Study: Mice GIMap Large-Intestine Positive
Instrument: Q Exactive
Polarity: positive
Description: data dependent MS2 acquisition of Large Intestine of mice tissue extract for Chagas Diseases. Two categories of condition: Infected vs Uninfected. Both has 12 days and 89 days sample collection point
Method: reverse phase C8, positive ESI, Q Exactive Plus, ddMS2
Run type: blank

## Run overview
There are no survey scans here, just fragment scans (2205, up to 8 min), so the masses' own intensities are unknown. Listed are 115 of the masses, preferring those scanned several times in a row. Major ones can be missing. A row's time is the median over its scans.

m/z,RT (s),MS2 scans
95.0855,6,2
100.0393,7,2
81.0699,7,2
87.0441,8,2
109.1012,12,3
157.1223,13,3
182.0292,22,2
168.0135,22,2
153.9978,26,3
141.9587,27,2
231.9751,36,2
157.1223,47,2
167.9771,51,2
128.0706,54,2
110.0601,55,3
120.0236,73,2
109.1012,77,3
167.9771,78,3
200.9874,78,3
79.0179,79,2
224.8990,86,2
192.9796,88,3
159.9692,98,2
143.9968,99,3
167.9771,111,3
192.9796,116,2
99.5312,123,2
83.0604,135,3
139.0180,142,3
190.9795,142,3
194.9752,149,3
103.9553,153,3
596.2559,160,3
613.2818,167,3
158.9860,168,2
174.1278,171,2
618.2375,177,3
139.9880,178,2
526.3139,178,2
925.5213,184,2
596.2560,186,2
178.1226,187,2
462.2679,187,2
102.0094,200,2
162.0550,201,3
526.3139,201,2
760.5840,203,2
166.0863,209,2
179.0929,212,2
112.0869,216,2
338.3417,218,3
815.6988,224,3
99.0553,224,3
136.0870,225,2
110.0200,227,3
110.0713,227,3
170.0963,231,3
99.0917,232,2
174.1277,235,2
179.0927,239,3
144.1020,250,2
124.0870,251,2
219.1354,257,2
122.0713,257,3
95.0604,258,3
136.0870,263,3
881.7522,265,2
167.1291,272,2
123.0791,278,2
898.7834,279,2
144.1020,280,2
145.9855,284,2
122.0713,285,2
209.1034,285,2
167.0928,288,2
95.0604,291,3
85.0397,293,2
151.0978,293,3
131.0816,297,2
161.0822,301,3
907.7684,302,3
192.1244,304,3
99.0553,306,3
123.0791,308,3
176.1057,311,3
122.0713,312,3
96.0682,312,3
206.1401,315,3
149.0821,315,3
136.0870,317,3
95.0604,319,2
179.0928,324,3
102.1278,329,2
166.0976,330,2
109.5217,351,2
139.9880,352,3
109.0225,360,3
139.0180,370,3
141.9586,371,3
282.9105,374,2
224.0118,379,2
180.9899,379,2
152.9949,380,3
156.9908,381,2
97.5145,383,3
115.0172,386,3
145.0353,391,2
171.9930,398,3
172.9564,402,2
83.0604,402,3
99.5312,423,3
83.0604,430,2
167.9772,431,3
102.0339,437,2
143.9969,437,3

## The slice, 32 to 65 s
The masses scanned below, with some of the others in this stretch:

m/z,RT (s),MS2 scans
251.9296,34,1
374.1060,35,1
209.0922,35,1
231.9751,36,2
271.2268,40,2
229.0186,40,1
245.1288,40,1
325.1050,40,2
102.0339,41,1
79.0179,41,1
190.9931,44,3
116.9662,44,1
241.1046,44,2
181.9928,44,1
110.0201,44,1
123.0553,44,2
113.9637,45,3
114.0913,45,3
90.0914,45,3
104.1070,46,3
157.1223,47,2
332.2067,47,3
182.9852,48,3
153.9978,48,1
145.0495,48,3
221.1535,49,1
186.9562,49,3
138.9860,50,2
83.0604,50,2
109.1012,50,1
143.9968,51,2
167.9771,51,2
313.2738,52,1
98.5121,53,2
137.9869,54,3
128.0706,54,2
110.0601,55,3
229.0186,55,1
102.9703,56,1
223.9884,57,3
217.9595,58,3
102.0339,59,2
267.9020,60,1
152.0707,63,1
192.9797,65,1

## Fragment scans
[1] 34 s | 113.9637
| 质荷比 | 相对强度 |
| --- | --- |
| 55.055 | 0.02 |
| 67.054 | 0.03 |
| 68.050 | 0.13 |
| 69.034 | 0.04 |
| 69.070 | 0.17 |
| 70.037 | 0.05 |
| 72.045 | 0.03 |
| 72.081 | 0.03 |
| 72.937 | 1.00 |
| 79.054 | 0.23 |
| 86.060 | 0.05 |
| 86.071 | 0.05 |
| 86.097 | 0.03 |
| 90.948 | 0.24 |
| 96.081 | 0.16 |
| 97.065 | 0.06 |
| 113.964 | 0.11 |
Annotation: Reads as iron adduct ion (FeC2H4NO+). (p = 0.97)

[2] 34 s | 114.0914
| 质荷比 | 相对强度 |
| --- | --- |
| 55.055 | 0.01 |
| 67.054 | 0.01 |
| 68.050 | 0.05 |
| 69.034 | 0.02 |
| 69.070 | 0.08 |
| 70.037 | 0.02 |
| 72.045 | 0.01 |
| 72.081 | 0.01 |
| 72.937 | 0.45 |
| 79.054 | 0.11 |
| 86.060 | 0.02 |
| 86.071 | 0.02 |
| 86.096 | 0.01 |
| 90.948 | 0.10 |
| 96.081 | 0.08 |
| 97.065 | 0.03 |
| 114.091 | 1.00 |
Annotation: C6H12NO+; most likely C6H11NO as [M+H]+. No structure assigned.

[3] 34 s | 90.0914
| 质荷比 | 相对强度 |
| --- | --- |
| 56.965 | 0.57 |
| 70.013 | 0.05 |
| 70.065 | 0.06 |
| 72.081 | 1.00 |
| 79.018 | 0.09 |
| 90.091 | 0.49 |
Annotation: [M+H]+ of C4H11NO; a weak lead is Dimethylethanolamine, CN(C)CCO or something close to it. (p = 0.51). Likely class: Organonitrogen compounds.
Candidates for C4H11NO [M+H]+, with the chance of each: Dimethylethanolamine, CN(C)CCO (0.49) | something else (0.51)
Peak formulas, by exact mass: 72.081 = C4H10N+ loss of H2O | 90.091 = C4H12NO+ (precursor)

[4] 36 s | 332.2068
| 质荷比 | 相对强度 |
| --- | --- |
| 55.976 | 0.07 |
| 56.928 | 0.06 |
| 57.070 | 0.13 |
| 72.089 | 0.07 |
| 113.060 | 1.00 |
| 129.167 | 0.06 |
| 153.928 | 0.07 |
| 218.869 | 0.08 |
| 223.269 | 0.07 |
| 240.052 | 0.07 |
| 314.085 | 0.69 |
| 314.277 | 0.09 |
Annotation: Best ion formula, uncertain: C16H30NO6+. This scan alone may not settle the call. (p = 0.80).
Peak formulas, by exact mass: 57.070 = C4H9+ | 113.060 = C6H9O2+

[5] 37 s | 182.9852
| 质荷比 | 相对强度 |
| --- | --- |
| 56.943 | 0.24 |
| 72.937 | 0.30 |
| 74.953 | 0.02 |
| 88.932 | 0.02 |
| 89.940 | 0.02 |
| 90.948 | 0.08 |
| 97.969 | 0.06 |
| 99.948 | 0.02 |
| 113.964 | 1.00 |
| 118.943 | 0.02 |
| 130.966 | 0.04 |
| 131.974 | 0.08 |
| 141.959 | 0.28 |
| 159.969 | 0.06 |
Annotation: Reads as inorganic or metal-containing ion. (p = 0.80)

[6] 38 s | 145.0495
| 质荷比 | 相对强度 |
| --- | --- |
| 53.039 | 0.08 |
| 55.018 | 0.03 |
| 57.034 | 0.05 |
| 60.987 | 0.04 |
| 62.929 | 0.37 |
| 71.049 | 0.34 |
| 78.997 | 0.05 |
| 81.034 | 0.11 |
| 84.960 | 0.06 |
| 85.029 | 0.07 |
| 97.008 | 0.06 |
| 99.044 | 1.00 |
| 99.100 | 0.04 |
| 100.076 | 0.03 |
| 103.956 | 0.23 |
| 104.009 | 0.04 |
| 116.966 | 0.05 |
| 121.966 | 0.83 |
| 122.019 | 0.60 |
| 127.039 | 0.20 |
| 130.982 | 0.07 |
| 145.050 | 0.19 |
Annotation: Ion formula C6H9O4+; adduct and structure open. Some main peaks are unassigned, so the spectrum may be mixed.

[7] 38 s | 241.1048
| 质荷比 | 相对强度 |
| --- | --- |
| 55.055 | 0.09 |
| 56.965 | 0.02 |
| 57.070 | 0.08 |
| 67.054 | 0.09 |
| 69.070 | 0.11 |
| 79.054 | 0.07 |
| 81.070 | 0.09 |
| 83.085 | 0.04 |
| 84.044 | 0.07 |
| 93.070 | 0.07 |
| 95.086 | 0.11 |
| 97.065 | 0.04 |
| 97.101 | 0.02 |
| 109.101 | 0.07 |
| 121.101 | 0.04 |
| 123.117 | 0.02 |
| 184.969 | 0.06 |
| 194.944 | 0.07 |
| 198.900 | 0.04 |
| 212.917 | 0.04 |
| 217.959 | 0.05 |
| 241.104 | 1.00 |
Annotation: By mass alone: 109.101 C8H13+, 97.101 C7H13+, 97.065 C6H9O+, 95.086 C7H11+, 84.044 C4H6NO+, 83.085 C6H11+, 81.070 C6H9+, 79.054 C6H7+, 69.070 C5H9+, 67.054 C5H7+, 57.070 C4H9+, 55.055 C4H7+. Commonly read as 84.044 (glutamate or glutamine fragment), though other structures fit. Formula: undetermined. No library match.

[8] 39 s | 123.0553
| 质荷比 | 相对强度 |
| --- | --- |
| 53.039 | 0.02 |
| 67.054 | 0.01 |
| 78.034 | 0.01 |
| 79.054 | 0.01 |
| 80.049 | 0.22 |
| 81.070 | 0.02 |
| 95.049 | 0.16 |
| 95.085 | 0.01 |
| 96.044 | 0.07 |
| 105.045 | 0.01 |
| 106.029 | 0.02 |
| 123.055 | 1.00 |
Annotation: [M+H]+ of C6H6N2O; a weak lead is Nicotinamide, NC(=O)c1cccnc1 or something close to it. (p = 0.67). Likely class: Pyridines and derivatives.
Candidates for C6H6N2O [M+H]+, with the chance of each: Nicotinamide, NC(=O)c1cccnc1 (0.41) | something else (0.59)
Peak formulas, by exact mass: 53.039 = C4H5+ loss of C2H2N2O | 67.054 = C5H7+ loss of CN2O | 78.034 = C5H4N+ loss of CH3NO | 80.049 = C5H6N+ loss of HNCO | 96.044 = C5H6NO+ loss of HCN | 106.029 = C6H4NO+ loss of NH3 | 123.055 = C6H7N2O+ (precursor)

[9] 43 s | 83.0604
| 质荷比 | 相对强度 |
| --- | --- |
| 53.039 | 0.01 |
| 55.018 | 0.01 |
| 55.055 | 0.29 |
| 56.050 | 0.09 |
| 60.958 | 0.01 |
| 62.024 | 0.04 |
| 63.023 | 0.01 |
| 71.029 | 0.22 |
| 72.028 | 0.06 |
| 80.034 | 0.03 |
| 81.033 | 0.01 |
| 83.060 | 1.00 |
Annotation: C4H7N2+; most likely C4H6N2 as [M+H]+. No structure assigned.

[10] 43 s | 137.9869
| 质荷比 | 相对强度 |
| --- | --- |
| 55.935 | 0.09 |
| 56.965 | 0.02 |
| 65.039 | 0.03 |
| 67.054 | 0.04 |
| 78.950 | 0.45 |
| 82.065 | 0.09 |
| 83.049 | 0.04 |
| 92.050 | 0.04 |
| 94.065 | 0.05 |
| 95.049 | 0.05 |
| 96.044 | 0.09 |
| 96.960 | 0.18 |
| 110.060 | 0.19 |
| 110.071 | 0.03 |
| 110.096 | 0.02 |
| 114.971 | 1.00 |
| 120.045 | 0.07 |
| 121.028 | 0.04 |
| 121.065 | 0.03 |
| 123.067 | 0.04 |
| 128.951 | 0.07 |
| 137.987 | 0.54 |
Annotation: Reads as iron adduct ion (FeC4H6N2+). (p = 0.97)

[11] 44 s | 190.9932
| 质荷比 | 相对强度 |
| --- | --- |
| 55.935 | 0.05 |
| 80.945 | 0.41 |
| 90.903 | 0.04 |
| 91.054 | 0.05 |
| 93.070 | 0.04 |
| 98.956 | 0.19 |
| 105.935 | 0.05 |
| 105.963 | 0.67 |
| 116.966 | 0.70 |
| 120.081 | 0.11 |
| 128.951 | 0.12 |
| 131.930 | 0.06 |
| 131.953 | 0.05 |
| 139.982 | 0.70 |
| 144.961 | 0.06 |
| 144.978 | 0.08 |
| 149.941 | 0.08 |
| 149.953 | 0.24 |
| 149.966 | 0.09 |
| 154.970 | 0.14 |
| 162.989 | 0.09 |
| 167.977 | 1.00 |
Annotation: Reads as inorganic or metal-containing ion. (p = 0.80)

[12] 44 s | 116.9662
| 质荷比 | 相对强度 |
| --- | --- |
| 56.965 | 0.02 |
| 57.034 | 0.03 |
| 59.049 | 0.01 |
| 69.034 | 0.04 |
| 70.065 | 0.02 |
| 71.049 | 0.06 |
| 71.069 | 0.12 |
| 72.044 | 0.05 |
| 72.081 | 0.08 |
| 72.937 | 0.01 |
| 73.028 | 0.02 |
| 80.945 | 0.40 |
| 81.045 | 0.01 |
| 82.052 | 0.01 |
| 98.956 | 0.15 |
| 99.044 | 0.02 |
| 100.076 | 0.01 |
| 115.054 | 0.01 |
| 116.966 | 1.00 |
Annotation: Mass differences fit H2O to 98.956, 2 H2O to 80.945. Formula: undetermined. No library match.

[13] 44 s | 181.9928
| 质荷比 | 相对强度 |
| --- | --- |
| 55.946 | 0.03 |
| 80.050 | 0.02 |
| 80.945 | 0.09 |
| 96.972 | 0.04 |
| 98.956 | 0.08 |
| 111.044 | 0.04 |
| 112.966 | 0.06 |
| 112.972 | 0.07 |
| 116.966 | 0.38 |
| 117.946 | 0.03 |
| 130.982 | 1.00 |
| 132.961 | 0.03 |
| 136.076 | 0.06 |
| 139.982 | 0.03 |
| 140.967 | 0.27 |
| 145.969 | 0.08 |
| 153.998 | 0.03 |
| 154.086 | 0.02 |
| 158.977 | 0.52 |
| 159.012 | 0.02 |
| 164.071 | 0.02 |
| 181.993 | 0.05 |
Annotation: Reads as inorganic or metal-containing ion. (p = 0.80)

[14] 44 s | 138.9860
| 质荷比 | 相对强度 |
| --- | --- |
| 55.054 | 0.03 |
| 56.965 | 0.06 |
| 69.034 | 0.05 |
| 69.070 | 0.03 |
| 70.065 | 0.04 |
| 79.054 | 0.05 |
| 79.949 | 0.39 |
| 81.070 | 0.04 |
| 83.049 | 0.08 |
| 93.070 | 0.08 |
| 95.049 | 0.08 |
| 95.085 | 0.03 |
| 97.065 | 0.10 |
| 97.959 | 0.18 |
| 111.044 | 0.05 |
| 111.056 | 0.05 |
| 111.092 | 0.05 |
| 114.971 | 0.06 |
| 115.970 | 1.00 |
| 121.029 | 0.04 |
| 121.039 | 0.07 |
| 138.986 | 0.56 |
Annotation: Formula: undetermined. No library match.

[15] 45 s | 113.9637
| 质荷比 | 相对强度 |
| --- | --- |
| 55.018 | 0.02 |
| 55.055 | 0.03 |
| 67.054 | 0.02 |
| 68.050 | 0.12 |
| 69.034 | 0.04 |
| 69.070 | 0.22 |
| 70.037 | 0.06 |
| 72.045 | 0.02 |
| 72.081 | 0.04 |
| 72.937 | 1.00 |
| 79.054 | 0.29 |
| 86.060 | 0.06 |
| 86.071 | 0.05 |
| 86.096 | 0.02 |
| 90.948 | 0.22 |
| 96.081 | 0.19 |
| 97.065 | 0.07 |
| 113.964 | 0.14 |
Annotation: Reads as iron adduct ion (FeC2H4NO+). (p = 0.97)

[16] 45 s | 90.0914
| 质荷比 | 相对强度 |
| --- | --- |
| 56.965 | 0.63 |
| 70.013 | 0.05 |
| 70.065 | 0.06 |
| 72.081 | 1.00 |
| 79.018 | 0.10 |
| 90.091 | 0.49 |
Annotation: [M+H]+ of C4H11NO; a weak lead is Dimethylethanolamine, CN(C)CCO or something close to it. (p = 0.51). Likely class: Organonitrogen compounds.
Candidates for C4H11NO [M+H]+, with the chance of each: Dimethylethanolamine, CN(C)CCO (0.49) | something else (0.51)
Peak formulas, by exact mass: 72.081 = C4H10N+ loss of H2O | 90.091 = C4H12NO+ (precursor)

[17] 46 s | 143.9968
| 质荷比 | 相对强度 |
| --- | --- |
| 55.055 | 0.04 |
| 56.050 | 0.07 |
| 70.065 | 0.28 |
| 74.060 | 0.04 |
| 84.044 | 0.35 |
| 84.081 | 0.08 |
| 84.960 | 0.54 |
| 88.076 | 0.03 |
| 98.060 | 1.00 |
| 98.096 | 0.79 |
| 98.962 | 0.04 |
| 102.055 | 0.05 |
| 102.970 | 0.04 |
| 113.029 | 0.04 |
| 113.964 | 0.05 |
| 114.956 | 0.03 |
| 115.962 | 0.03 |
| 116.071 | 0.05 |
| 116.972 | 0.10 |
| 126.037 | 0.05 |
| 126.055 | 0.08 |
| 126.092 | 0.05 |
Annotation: Formula: undetermined. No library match.

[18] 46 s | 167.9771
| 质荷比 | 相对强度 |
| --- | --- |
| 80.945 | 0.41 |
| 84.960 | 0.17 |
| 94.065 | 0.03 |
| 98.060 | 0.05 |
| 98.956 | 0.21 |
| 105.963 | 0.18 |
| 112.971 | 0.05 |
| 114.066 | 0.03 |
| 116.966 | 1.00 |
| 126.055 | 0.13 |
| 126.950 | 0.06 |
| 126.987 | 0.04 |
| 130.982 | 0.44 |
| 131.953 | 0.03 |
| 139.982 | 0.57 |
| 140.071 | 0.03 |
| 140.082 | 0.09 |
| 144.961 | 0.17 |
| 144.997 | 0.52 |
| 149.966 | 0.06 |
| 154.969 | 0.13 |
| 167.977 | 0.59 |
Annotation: Reads as inorganic or metal-containing ion. (p = 0.80)

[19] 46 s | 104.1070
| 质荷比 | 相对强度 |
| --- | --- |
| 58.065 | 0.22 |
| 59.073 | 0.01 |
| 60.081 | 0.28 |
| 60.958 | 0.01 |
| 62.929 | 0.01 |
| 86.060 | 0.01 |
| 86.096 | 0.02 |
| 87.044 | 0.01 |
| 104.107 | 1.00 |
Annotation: [M]+ of C5H14NO, probably Choline, C[N+](C)(C)CCO. (p = 0.79).
Candidates for C5H14NO [M]+, with the chance of each: Choline, C[N+](C)(C)CCO (0.79) | something else (0.21)
Peak formulas, by exact mass: 58.065 = C3H8N+ dimethyliminium | 60.081 = C3H10N+ protonated trimethylamine | 86.096 = C5H12N+ loss of H2O | 104.107 = C5H14NO+ (precursor)

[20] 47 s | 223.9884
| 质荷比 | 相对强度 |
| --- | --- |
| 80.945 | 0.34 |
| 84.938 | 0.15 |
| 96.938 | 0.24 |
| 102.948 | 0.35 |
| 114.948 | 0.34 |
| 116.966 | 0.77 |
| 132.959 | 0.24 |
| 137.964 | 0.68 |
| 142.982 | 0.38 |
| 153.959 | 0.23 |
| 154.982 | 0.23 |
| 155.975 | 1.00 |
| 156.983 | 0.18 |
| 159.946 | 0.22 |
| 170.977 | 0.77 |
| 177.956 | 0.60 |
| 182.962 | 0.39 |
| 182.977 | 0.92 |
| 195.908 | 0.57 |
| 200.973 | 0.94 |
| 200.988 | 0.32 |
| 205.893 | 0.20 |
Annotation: Reads as inorganic or metal-containing ion. (p = 0.80)

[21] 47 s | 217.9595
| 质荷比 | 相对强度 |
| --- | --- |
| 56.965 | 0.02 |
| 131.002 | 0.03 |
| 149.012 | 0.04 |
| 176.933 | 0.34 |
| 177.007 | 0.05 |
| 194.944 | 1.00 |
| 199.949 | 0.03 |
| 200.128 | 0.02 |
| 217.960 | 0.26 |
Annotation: Reads as salt cluster ion (C4H7NO3NaK2+). (p = 0.97)

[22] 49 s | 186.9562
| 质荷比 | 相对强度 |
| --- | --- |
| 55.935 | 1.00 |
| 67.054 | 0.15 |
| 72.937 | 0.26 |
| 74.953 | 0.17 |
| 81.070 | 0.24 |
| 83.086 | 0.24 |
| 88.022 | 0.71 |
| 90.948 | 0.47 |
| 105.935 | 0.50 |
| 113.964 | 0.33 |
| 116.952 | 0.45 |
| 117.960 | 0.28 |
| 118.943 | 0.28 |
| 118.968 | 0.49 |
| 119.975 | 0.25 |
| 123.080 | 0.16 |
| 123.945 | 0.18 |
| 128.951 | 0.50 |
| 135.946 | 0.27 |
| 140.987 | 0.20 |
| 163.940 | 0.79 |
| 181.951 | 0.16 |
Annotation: Reads as inorganic or metal-containing ion. (p = 0.80)

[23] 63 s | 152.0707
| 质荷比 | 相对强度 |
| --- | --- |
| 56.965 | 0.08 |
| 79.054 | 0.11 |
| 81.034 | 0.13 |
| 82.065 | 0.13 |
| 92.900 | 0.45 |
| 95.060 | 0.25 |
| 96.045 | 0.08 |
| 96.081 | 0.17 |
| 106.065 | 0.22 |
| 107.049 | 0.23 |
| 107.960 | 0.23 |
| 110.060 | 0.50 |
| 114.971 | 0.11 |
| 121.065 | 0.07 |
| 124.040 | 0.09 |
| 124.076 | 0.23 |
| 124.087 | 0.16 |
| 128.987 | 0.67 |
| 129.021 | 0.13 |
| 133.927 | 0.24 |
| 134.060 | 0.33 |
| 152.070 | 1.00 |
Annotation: Ion formula C8H10NO2+; adduct and structure open.

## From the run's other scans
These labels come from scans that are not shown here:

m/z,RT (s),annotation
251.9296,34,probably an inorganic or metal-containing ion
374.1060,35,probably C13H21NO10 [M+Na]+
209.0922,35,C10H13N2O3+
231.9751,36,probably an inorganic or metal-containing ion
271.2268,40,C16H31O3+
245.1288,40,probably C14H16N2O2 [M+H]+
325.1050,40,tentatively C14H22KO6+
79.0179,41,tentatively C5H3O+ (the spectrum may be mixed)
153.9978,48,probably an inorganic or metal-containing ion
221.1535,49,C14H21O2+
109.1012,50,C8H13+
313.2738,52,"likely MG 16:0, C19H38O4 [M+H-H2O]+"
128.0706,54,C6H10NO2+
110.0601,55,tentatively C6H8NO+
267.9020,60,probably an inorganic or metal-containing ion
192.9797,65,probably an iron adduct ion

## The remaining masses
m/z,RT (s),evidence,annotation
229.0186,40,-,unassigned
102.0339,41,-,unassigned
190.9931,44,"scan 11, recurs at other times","probably an inorganic or metal-containing ion (perhaps background, or a peak's tail)"
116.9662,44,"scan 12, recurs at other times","unassigned (perhaps background, or a peak's tail)"
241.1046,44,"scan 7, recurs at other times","unassigned (perhaps background, or a peak's tail)"
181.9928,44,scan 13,probably an inorganic or metal-containing ion
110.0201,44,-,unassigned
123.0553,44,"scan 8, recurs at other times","tentatively Nicotinamide or an isomer, C6H6N2O [M+H]+ (perhaps background, or a peak's tail)"
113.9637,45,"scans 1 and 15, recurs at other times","probably an iron adduct ion (perhaps background, or a peak's tail)"
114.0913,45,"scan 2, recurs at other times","probably C6H11NO [M+H]+ (perhaps background, or a peak's tail)"
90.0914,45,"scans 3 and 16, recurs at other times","tentatively Dimethylethanolamine or an isomer, C4H11NO [M+H]+ (perhaps background, or a peak's tail)"
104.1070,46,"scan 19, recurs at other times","likely Choline, C5H14NO [M]+ (perhaps background, or a peak's tail)"
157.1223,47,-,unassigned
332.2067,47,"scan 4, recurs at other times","tentatively C16H30NO6+ (perhaps background, or a peak's tail)"
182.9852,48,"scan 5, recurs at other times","probably an inorganic or metal-containing ion (perhaps background, or a peak's tail)"
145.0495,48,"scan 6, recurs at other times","probably C6H9O4+ (the spectrum may be mixed) (perhaps background, or a peak's tail)"
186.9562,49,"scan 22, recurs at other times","probably an inorganic or metal-containing ion (perhaps background, or a peak's tail)"
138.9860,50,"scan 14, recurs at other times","unassigned (perhaps background, or a peak's tail)"
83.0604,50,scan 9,probably C4H6N2 [M+H]+
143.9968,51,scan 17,unassigned
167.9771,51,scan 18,probably an inorganic or metal-containing ion
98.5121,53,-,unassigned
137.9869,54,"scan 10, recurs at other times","probably an iron adduct ion (perhaps background, or a peak's tail)"
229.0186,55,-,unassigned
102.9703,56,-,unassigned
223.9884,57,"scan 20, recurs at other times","probably an inorganic or metal-containing ion (perhaps background, or a peak's tail)"
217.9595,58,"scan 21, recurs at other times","probably a salt cluster ion (perhaps background, or a peak's tail)"
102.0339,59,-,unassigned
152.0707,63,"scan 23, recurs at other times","probably C8H10NO2+ (perhaps background, or a peak's tail)"